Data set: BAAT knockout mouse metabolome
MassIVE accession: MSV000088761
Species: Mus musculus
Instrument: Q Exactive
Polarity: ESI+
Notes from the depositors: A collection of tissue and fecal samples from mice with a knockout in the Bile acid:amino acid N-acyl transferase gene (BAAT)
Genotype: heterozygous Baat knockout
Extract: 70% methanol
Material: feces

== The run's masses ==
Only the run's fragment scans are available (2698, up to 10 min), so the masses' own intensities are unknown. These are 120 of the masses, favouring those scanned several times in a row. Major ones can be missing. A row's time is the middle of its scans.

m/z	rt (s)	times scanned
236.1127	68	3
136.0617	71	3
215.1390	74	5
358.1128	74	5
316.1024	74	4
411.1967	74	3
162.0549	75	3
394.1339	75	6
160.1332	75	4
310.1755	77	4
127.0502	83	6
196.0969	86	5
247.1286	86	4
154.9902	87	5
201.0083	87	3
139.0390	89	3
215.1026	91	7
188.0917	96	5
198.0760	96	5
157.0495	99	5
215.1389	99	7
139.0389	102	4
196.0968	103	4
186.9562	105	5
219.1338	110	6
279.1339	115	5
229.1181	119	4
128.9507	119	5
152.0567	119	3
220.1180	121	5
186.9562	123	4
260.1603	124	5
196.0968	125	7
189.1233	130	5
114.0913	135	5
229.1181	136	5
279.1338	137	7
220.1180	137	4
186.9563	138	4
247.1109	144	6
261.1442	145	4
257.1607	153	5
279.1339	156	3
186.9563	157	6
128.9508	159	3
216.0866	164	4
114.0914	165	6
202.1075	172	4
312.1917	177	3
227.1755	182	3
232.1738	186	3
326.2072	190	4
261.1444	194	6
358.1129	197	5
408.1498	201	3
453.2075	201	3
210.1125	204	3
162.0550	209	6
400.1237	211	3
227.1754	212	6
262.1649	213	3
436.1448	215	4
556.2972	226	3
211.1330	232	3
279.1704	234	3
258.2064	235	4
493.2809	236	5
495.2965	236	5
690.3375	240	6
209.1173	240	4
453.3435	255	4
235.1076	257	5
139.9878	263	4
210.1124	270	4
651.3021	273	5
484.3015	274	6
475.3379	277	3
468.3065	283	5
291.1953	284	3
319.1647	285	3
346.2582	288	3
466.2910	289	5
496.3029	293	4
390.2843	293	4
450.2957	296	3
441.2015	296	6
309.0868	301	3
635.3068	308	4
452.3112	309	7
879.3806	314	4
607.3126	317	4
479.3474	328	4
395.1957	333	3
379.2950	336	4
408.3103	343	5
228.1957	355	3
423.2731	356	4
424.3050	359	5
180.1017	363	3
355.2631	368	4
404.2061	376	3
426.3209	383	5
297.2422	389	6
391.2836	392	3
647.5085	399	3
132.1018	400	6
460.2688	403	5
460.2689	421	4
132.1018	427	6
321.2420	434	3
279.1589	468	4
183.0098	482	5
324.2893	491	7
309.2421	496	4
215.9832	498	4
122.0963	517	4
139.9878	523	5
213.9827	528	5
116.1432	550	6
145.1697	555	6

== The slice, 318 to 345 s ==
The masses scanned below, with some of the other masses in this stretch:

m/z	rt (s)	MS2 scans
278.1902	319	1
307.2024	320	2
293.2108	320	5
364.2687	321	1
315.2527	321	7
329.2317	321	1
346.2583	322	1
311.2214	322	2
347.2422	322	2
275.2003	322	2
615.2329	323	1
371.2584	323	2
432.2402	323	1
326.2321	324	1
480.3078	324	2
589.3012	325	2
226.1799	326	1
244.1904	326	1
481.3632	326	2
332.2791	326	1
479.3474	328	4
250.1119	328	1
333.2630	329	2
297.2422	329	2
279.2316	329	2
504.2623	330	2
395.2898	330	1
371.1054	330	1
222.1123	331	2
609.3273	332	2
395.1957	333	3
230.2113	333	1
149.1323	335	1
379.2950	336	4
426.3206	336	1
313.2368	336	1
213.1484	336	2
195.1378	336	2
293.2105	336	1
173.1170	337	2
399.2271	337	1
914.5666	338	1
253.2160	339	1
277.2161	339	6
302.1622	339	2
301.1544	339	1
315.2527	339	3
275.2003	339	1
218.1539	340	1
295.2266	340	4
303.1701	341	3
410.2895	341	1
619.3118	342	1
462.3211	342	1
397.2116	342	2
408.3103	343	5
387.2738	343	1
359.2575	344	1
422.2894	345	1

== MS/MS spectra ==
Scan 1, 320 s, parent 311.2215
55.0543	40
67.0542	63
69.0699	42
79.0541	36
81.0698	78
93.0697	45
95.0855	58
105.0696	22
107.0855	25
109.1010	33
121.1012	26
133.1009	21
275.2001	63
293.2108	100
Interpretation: The ion is C18H31O4+.
Fragment ions: 293.2108 = C18H29O3+ (loss of H2O); 275.2001 = C18H27O2+ (loss of 2 H2O); 133.1009 = C10H13+ (loss of C8H18O4); 121.1012 = C9H13+ (loss of C9H18O4); 109.1010 = C8H13+; 107.0855 = C8H11+; 105.0696 = C8H9+; 95.0855 = C7H11+; 93.0697 = C7H9+; 81.0698 = C6H9+; 79.0541 = C6H7+; 69.0699 = C5H9+; 67.0542 = C5H7+; 55.0543 = C4H7+

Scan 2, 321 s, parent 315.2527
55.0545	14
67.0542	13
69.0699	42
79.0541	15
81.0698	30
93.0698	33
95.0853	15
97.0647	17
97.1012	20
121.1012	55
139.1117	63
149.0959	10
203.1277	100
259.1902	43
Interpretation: Level 2: Dibutyl sebacate | C18H34O4 | [M+H]+ | CCCCOC(=O)CCCCCCCCC(=O)OCCCC. Belongs to Lipids and lipid-like molecules > Fatty Acyls.
Fragment ions: 259.1902 = C14H27O4+ from *OC(=O)CCCCCCCCC(=O)OCCCC; 203.1277 = C10H19O4+ (loss of C8H16); 149.0959 = C10H13O+; 139.1117 = C9H15O+ (loss of C9H20O3); 121.1012 = C9H13+; 97.1012 = C7H13+; 97.0647 = C6H9O+; 95.0853 = C7H11+; 93.0698 = C7H9+; 81.0698 = C6H9+; 79.0541 = C6H7+; 69.0699 = C5H9+; 67.0542 = C5H7+; 55.0545 = C4H7+

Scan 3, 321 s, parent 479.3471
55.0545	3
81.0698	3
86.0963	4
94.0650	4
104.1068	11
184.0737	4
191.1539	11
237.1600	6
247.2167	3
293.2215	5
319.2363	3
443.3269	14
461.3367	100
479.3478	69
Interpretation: The ion is C27H47N2O5+.
Fragment ions: 479.3478 = C27H47N2O5+ (precursor); 461.3367 = C27H45N2O4+ (loss of H2O); 443.3269 = C27H43N2O3+ (loss of 2 H2O); 293.2215 = C17H29N2O2+ (loss of C10H18O3); 237.1600 = C13H21N2O2+; 191.1539 = C12H19N2+; 104.1068 = C5H14NO+; 86.0963 = C5H12N+

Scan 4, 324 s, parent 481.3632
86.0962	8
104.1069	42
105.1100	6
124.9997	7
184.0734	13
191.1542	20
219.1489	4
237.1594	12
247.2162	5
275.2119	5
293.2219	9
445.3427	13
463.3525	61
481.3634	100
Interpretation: The ion is C27H49N2O5+. Likely class: Fatty Acyls.
Fragment ions: 481.3634 = C27H49N2O5+ (precursor); 463.3525 = C27H47N2O4+ (loss of H2O); 445.3427 = C27H45N2O3+ (loss of 2 H2O); 293.2219 = C17H29N2O2+ (loss of C10H20O3); 275.2119 = C17H27N2O+; 247.2162 = C16H27N2+; 237.1594 = C13H21N2O2+; 219.1489 = C13H19N2O+; 191.1542 = C12H19N2+; 104.1069 = C5H14NO+; 86.0962 = C5H12N+

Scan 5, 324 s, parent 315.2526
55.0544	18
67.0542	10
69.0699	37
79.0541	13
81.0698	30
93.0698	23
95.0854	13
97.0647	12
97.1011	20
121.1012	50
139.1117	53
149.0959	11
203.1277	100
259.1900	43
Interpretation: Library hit: Dibutyl sebacate; C18H34O4; [M+H]+; C(CC)COC(=O)CCCCCCCCC(=O)OCCCC. (Fatty Acyls).
Fragment ions: 259.1900 = C14H27O4+ from *OC(=O)CCCCCCCCC(=O)OCCCC; 203.1277 = C10H19O4+ (loss of C8H16); 149.0959 = C10H13O+; 139.1117 = C9H15O+ (loss of C9H20O3); 121.1012 = C9H13+; 97.1011 = C7H13+; 97.0647 = C6H9O+; 95.0854 = C7H11+; 93.0698 = C7H9+; 81.0698 = C6H9+; 79.0541 = C6H7+; 69.0699 = C5H9+; 67.0542 = C5H7+; 55.0544 = C4H7+

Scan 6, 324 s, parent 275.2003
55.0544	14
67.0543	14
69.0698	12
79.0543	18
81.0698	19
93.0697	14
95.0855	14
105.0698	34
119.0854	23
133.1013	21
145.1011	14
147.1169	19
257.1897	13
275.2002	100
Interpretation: The ion is C18H27O2+. Likely class: Fatty Acyls. Possibly formed in the source.
Fragment ions: 275.2002 = C18H27O2+ (precursor); 257.1897 = C18H25O+ (loss of H2O); 147.1169 = C11H15+ (loss of C7H12O2); 145.1011 = C11H13+ (loss of C7H14O2); 133.1013 = C10H13+ (loss of C8H14O2); 119.0854 = C9H11+ (loss of C9H16O2); 105.0698 = C8H9+ (loss of C10H18O2); 95.0855 = C7H11+ (loss of C11H16O2); 93.0697 = C7H9+ (loss of C11H18O2); 81.0698 = C6H9+ (loss of C12H18O2); 79.0543 = C6H7+ (loss of C12H20O2); 69.0698 = C5H9+; 67.0543 = C5H7+; 55.0544 = C4H7+

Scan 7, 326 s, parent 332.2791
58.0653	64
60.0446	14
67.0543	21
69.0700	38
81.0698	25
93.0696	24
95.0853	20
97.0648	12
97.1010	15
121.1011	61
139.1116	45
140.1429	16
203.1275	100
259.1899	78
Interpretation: The ion is C18H38NO4+. Likely class: Fatty Acyls.
Fragment ions: 259.1899 = C14H27O4+ (loss of C4H11N); 203.1275 = C10H19O4+ (loss of C8H19N); 139.1116 = C9H15O+; 121.1011 = C9H13+; 97.1010 = C7H13+; 97.0648 = C6H9O+; 95.0853 = C7H11+; 93.0696 = C7H9+; 81.0698 = C6H9+; 69.0700 = C5H9+; 67.0543 = C5H7+

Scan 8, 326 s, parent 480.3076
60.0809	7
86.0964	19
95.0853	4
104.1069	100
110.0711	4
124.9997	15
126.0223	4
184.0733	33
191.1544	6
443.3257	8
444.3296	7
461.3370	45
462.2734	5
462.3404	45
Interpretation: LPC 15:1, C23H46NO7P, [M+H]+; lysophosphatidylcholine by its class-specific fragments. Double-bond position and branching are not determined.
Fragment ions: 184.0733 = C5H15NO4P+; 124.9997 = C2H6O4P+; 104.1069 = C5H14NO+; 95.0853 = C7H11+; 86.0964 = C5H12N+; 60.0809 = C3H10N+

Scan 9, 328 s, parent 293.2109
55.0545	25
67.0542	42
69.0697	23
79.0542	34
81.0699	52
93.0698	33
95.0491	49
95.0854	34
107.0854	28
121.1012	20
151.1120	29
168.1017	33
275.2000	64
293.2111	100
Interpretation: The ion is C18H29O3+. Likely class: Fatty Acyls.
Fragment ions: 293.2111 = C18H29O3+ (precursor); 275.2000 = C18H27O2+ (loss of H2O); 151.1120 = C10H15O+ (loss of C8H14O2); 121.1012 = C9H13+ (loss of C9H16O3); 107.0854 = C8H11+ (loss of C10H18O3); 95.0854 = C7H11+ (loss of C11H18O3); 95.0491 = C6H7O+ (loss of C12H22O2); 93.0698 = C7H9+; 81.0699 = C6H9+; 79.0542 = C6H7+; 69.0697 = C5H9+; 67.0542 = C5H7+; 55.0545 = C4H7+

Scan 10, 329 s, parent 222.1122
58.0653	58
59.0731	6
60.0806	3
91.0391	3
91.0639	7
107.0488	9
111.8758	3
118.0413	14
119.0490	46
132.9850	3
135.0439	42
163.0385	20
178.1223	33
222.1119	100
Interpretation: The ion is C12H16NO3+.
Fragment ions: 222.1119 = C12H16NO3+ (precursor); 178.1223 = C11H16NO+ (loss of CO2); 163.0385 = C9H7O3+ (loss of C3H9N); 135.0439 = C8H7O2+ (loss of C4H9NO); 119.0490 = C8H7O+ (loss of C4H9NO2); 118.0413 = C8H6O+•; 107.0488 = C7H7O+ (loss of C5H9NO2); 91.0391 = C3H7O3+ (loss of C9H9N); 60.0806 = C3H10N+ (loss of C9H6O3); 58.0653 = C3H8N+ (loss of C9H8O3)

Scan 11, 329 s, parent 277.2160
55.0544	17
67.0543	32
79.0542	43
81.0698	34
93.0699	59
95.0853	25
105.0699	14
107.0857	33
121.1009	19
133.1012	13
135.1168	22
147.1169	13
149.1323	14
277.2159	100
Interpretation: The ion is C18H29O2+.
Fragment ions: 277.2159 = C18H29O2+ (precursor); 149.1323 = C11H17+ (loss of C7H12O2); 147.1169 = C11H15+ (loss of C7H14O2); 135.1168 = C10H15+ (loss of C8H14O2); 133.1012 = C10H13+ (loss of C8H16O2); 121.1009 = C9H13+ (loss of C9H16O2); 107.0857 = C8H11+ (loss of C10H18O2); 105.0699 = C8H9+ (loss of C10H20O2); 95.0853 = C7H11+ (loss of C11H18O2); 93.0699 = C7H9+ (loss of C11H20O2); 81.0698 = C6H9+ (loss of C12H20O2); 79.0542 = C6H7+ (loss of C12H22O2); 67.0543 = C5H7+; 55.0544 = C4H7+

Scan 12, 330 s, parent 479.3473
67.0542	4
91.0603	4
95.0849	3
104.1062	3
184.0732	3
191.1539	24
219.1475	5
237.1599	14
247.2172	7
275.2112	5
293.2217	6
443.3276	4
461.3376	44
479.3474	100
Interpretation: The ion is C27H47N2O5+.
Fragment ions: 479.3474 = C27H47N2O5+ (precursor); 461.3376 = C27H45N2O4+ (loss of H2O); 443.3276 = C27H43N2O3+ (loss of 2 H2O); 293.2217 = C17H29N2O2+ (loss of C10H18O3); 275.2112 = C17H27N2O+; 247.2172 = C16H27N2+; 237.1599 = C13H21N2O2+; 191.1539 = C12H19N2+; 104.1062 = C5H14NO+; 95.0849 = C7H11+; 67.0542 = C5H7+

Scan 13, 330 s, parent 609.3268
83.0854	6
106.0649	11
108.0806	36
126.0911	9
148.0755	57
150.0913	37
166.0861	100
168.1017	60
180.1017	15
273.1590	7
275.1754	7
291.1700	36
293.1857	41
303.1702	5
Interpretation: The ion is C33H45N4O7+. Likely class: Tetrapyrroles and derivatives.
Fragment ions: 303.1702 = C17H23N2O3+; 293.1857 = C16H25N2O3+; 291.1700 = C16H23N2O3+; 275.1754 = C16H23N2O2+; 273.1590 = C16H21N2O2+; 180.1017 = C10H14NO2+; 168.1017 = C9H14NO2+; 166.0861 = C9H12NO2+; 150.0913 = C9H12NO+; 148.0755 = C9H10NO+; 126.0911 = C7H12NO+; 108.0806 = C7H10N+; 106.0649 = C7H8N+; 83.0854 = C6H11+

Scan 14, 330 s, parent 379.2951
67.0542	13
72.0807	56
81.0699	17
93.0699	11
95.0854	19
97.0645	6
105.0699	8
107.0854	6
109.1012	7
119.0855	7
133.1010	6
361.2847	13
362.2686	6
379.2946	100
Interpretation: The ion is C22H39N2O3+.
Fragment ions: 379.2946 = C22H39N2O3+ (precursor); 362.2686 = C22H36NO3+ (loss of NH3); 361.2847 = C22H37N2O2+ (loss of H2O); 133.1010 = C10H13+; 119.0855 = C9H11+; 109.1012 = C8H13+; 107.0854 = C8H11+; 105.0699 = C8H9+; 97.0645 = C6H9O+; 95.0854 = C7H11+; 93.0699 = C7H9+; 81.0699 = C6H9+; 72.0807 = C4H10N+; 67.0542 = C5H7+

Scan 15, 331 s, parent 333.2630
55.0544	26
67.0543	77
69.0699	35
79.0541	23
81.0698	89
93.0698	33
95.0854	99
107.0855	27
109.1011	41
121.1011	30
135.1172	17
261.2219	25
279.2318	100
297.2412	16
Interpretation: Ion C18H37O5+, likely [M+H]+ of C18H36O5; structure open. Likely class: Fatty Acyls.
Candidates for C18H36O5 [M+H]+, with the chance of each: CCCCCC(O)C(O)CC(O)CCCCCCCCC(=O)O (in silico), p=5%; 9,10,13-trihydroxystearic acid, CCCCCC(O)CCC(O)C(O)CCCCCCCC(=O)O, p=4%; 9,12,13-trihydroxyoctadecanoic acid, CCCCCC(O)C(O)CCC(O)CCCCCCCC(=O)O (in silico), p=3%; other, p=88%
Fragment ions: 297.2412 = C18H33O3+ (loss of 2 H2O); 279.2318 = C18H31O2+ (loss of 3 H2O); 261.2219 = C18H29O+; 135.1172 = C10H15+; 121.1011 = C9H13+; 109.1011 = C8H13+; 107.0855 = C8H11+; 95.0854 = C7H11+; 93.0698 = C7H9+; 81.0698 = C6H9+; 79.0541 = C6H7+; 69.0699 = C5H9+; 67.0543 = C5H7+; 55.0544 = C4H7+

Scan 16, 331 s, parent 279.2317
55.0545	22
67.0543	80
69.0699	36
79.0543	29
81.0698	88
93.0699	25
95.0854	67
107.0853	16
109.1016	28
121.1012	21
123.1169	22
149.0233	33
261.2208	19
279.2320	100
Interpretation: The ion is C18H31O2+. Likely class: Fatty Acyls.
Fragment ions: 279.2320 = C18H31O2+ (precursor); 261.2208 = C18H29O+ (loss of H2O); 123.1169 = C9H15+ (loss of C9H16O2); 121.1012 = C9H13+ (loss of C9H18O2); 109.1016 = C8H13+ (loss of C10H18O2); 107.0853 = C8H11+ (loss of C10H20O2); 95.0854 = C7H11+ (loss of C11H20O2); 93.0699 = C7H9+ (loss of C11H22O2); 81.0698 = C6H9+ (loss of C12H22O2); 79.0543 = C6H7+; 69.0699 = C5H9+; 67.0543 = C5H7+; 55.0545 = C4H7+

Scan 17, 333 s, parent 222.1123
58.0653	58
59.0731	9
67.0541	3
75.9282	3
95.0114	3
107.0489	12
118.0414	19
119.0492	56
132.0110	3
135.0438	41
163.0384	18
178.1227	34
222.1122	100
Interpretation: The ion is C12H16NO3+.
Fragment ions: 222.1122 = C12H16NO3+ (precursor); 178.1227 = C11H16NO+ (loss of CO2); 163.0384 = C9H7O3+ (loss of C3H9N); 135.0438 = C8H7O2+ (loss of C4H9NO); 119.0492 = C8H7O+ (loss of C4H9NO2); 118.0414 = C8H6O+•; 107.0489 = C7H7O+ (loss of C5H9NO2); 67.0541 = C5H7+ (loss of C7H9NO3); 58.0653 = C3H8N+ (loss of C9H8O3)

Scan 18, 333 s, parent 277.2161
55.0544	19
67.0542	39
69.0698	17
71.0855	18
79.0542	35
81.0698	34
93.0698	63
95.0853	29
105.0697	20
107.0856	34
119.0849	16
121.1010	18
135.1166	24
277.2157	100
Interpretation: The ion is C18H29O2+.
Fragment ions: 277.2157 = C18H29O2+ (precursor); 135.1166 = C10H15+ (loss of C8H14O2); 121.1010 = C9H13+ (loss of C9H16O2); 119.0849 = C9H11+ (loss of C9H18O2); 107.0856 = C8H11+ (loss of C10H18O2); 105.0697 = C8H9+ (loss of C10H20O2); 95.0853 = C7H11+ (loss of C11H18O2); 93.0698 = C7H9+ (loss of C11H20O2); 81.0698 = C6H9+ (loss of C12H20O2); 79.0542 = C6H7+ (loss of C12H22O2); 71.0855 = C5H11+; 69.0698 = C5H9+; 67.0542 = C5H7+; 55.0544 = C4H7+

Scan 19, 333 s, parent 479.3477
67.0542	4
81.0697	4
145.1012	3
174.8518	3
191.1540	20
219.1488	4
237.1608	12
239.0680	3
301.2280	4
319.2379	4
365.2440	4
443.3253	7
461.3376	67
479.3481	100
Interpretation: The ion is C27H47N2O5+.
Fragment ions: 479.3481 = C27H47N2O5+ (precursor); 461.3376 = C27H45N2O4+ (loss of H2O); 443.3253 = C27H43N2O3+ (loss of 2 H2O); 365.2440 = C20H33N2O4+ (loss of C7H14O); 319.2379 = C19H31N2O2+ (loss of C8H16O3); 301.2280 = C19H29N2O+ (loss of C8H18O4); 219.1488 = C13H19N2O+; 191.1540 = C12H19N2+; 81.0697 = C6H9+; 67.0542 = C5H7+

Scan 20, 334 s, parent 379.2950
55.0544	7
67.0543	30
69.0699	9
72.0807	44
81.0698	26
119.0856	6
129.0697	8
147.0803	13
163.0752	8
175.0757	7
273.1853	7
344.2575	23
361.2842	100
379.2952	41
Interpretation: Ion C22H39N2O3+, likely [M+H]+ of C22H38N2O3; structure open.
Fragment ions: 379.2952 = C22H39N2O3+ (precursor); 361.2842 = C22H37N2O2+ (loss of H2O); 344.2575 = C22H34NO2+ (loss of H2O + NH3); 175.0757 = C11H11O2+; 163.0752 = C10H11O2+; 147.0803 = C10H11O+; 129.0697 = C10H9+; 119.0856 = C9H11+; 81.0698 = C6H9+; 72.0807 = C4H10N+; 69.0699 = C5H9+; 67.0543 = C5H7+; 55.0544 = C4H7+

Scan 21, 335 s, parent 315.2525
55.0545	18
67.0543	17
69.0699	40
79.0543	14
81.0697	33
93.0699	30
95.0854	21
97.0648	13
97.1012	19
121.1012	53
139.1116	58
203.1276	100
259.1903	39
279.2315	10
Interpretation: [M+H]+ of C18H34O4: Dibutyl sebacate, CCCCOC(=O)CCCCCCCCC(=O)OCCCC. Likely class: Fatty Acyls.
Candidates for C18H34O4 [M+H]+, with the chance of each: Dibutyl sebacate, CCCCOC(=O)CCCCCCCCC(=O)OCCCC, p=90%; other, p=10%
Fragment ions: 279.2315 = C18H31O2+ (loss of 2 H2O); 259.1903 = C14H27O4+ from *OC(=O)CCCCCCCCC(=O)OCCCC; 203.1276 = C10H19O4+ (loss of C8H16); 139.1116 = C9H15O+ (loss of C9H20O3); 121.1012 = C9H13+; 97.1012 = C7H13+; 97.0648 = C6H9O+; 95.0854 = C7H11+; 93.0699 = C7H9+; 81.0697 = C6H9+; 79.0543 = C6H7+; 69.0699 = C5H9+; 67.0543 = C5H7+; 55.0545 = C4H7+

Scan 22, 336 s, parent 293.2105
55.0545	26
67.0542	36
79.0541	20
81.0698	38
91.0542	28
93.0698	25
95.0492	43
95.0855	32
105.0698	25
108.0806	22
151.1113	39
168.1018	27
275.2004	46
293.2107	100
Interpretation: The ion is C18H29O3+. Likely class: Fatty Acyls.
Fragment ions: 293.2107 = C18H29O3+ (precursor); 275.2004 = C18H27O2+ (loss of H2O); 151.1113 = C10H15O+ (loss of C8H14O2); 105.0698 = C8H9+ (loss of C10H20O3); 95.0855 = C7H11+ (loss of C11H18O3); 95.0492 = C6H7O+ (loss of C12H22O2); 93.0698 = C7H9+; 91.0542 = C7H7+; 81.0698 = C6H9+; 79.0541 = C6H7+; 67.0542 = C5H7+; 55.0545 = C4H7+

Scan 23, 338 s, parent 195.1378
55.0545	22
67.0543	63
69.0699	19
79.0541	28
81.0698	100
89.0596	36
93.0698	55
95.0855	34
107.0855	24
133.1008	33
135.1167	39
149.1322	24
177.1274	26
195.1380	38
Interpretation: The ion is C12H19O2+.
Fragment ions: 195.1380 = C12H19O2+ (precursor); 177.1274 = C12H17O+ (loss of H2O); 149.1322 = C11H17+ (loss of CH2O2); 135.1167 = C10H15+ (loss of C2H4O2); 133.1008 = C10H13+ (loss of C2H6O2); 107.0855 = C8H11+ (loss of C4H8O2); 95.0855 = C7H11+ (loss of C5H8O2); 93.0698 = C7H9+ (loss of C5H10O2); 81.0698 = C6H9+ (loss of C6H10O2); 79.0541 = C6H7+ (loss of C6H12O2); 69.0699 = C5H9+ (loss of C7H10O2); 67.0543 = C5H7+ (loss of C7H12O2); 55.0545 = C4H7+ (loss of C8H12O2)

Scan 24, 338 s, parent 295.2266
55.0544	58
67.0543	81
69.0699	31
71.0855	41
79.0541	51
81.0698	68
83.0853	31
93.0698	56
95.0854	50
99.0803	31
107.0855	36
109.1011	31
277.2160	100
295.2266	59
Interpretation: The ion is C18H31O3+.
Fragment ions: 295.2266 = C18H31O3+ (precursor); 277.2160 = C18H29O2+ (loss of H2O); 109.1011 = C8H13+ (loss of C10H18O3); 107.0855 = C8H11+ (loss of C10H20O3); 99.0803 = C6H11O+ (loss of C12H20O2); 95.0854 = C7H11+; 93.0698 = C7H9+; 83.0853 = C6H11+; 81.0698 = C6H9+; 79.0541 = C6H7+; 71.0855 = C5H11+; 69.0699 = C5H9+; 67.0543 = C5H7+; 55.0544 = C4H7+

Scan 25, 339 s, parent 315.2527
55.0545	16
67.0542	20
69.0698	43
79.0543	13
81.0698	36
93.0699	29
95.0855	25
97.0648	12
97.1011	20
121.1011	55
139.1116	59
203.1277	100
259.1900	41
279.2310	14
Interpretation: [M+H]+ of C18H34O4: Dibutyl sebacate, CCCCOC(=O)CCCCCCCCC(=O)OCCCC. Likely class: Fatty Acyls.
Candidates for C18H34O4 [M+H]+, with the chance of each: Dibutyl sebacate, CCCCOC(=O)CCCCCCCCC(=O)OCCCC, p=90%; other, p=10%
Fragment ions: 279.2310 = C18H31O2+ (loss of 2 H2O); 259.1900 = C14H27O4+ from *OC(=O)CCCCCCCCC(=O)OCCCC; 203.1277 = C10H19O4+ (loss of C8H16); 139.1116 = C9H15O+ (loss of C9H20O3); 121.1011 = C9H13+; 97.1011 = C7H13+; 97.0648 = C6H9O+; 95.0855 = C7H11+; 93.0699 = C7H9+; 81.0698 = C6H9+; 79.0543 = C6H7+; 69.0698 = C5H9+; 67.0542 = C5H7+; 55.0545 = C4H7+

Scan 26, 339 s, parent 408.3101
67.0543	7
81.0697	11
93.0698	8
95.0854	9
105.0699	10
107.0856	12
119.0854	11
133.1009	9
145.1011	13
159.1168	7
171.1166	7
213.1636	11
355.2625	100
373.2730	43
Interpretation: The ion is C24H42NO4+. Likely class: Steroids and steroid derivatives.
Fragment ions: 373.2730 = C24H37O3+ (loss of H2O + NH3); 355.2625 = C24H35O2+ (loss of 2 H2O + NH3); 213.1636 = C16H21+; 171.1166 = C13H15+; 159.1168 = C12H15+; 145.1011 = C11H13+; 133.1009 = C10H13+; 119.0854 = C9H11+; 107.0856 = C8H11+; 105.0699 = C8H9+; 95.0854 = C7H11+; 93.0698 = C7H9+; 81.0697 = C6H9+; 67.0543 = C5H7+

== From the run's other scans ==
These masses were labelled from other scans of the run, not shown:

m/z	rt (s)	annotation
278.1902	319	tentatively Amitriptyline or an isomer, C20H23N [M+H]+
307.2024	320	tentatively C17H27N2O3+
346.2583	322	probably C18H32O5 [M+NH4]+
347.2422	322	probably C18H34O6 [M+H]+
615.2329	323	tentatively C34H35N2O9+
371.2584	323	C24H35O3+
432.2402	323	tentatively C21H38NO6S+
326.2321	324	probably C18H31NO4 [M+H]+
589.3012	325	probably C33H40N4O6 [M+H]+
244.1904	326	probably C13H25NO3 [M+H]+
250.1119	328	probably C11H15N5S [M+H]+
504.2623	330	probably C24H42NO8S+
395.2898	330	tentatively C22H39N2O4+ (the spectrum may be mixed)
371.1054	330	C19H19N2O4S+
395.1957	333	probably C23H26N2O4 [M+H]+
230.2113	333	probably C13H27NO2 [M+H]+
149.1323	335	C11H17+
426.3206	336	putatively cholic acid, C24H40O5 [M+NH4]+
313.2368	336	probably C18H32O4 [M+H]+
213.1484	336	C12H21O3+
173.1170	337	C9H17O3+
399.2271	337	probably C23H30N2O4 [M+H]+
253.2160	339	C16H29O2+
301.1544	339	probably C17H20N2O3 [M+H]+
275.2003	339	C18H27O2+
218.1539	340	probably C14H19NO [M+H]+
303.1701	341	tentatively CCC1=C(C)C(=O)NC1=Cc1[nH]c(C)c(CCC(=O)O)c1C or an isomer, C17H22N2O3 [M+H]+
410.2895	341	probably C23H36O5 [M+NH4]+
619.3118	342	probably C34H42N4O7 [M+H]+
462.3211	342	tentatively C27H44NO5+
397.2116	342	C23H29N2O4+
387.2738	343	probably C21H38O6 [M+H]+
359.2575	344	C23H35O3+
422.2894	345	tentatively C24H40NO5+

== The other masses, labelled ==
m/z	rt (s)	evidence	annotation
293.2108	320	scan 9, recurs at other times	C18H29O3+ (perhaps background, or a peak's tail)
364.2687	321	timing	probably [M+NH4]+ of the molecule that gives 347.2422 (C18H34O6)
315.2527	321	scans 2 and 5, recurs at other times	putatively Dibutyl sebacate, C18H34O4 [M+H]+, usually a lab contaminant (perhaps background, or a peak's tail)
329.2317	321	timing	probably [M+H-H2O]+ of the molecule that gives 347.2422 (C18H34O6)
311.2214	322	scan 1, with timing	probably [M+H-2H2O]+ of the molecule that gives 347.2422 (C18H34O6)
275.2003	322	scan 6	C18H27O2+
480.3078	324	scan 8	LPC 15:1, C23H46NO7P [M+H]+
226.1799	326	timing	probably [M+H-H2O]+ of the molecule that gives 244.1904 (C13H25NO3)
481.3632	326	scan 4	C27H49N2O5+
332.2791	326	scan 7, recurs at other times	C18H38NO4+ (perhaps background, or a peak's tail)
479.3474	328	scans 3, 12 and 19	C27H47N2O5+
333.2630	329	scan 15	probably C18H36O5 [M+H]+
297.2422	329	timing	probably [M+H-2H2O]+ of the molecule that gives 333.2630 (C18H36O5)
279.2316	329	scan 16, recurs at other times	C18H31O2+ (perhaps background, or a peak's tail)
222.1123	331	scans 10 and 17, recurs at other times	C12H16NO3+ (perhaps background, or a peak's tail)
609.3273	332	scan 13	C33H45N4O7+
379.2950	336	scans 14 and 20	probably C22H38N2O3 [M+H]+
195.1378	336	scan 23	C12H19O2+
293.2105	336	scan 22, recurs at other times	C18H29O3+ (perhaps background, or a peak's tail)
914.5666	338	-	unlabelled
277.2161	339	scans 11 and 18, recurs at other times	C18H29O2+ (perhaps background, or a peak's tail)
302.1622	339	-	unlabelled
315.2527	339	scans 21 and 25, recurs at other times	Dibutyl sebacate, C18H34O4 [M+H]+, usually a lab contaminant (perhaps background, or a peak's tail)
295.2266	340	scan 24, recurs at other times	C18H31O3+ (perhaps background, or a peak's tail)
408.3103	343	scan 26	C24H42NO4+

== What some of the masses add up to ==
- At 322 s, 4 masses probably come from one molecule, C18H34O6: 347.2422 [M+H]+, 364.2687 [M+NH4]+, 329.2317 [M+H-H2O]+ and 311.2214 [M+H-2H2O]+.
- At 326 s, 2 masses probably come from one molecule, C13H25NO3: 244.1904 [M+H]+ and 226.1799 [M+H-H2O]+.
- At 329 s, 2 masses probably come from one molecule, C18H36O5: 333.2630 [M+H]+ and 297.2422 [M+H-2H2O]+.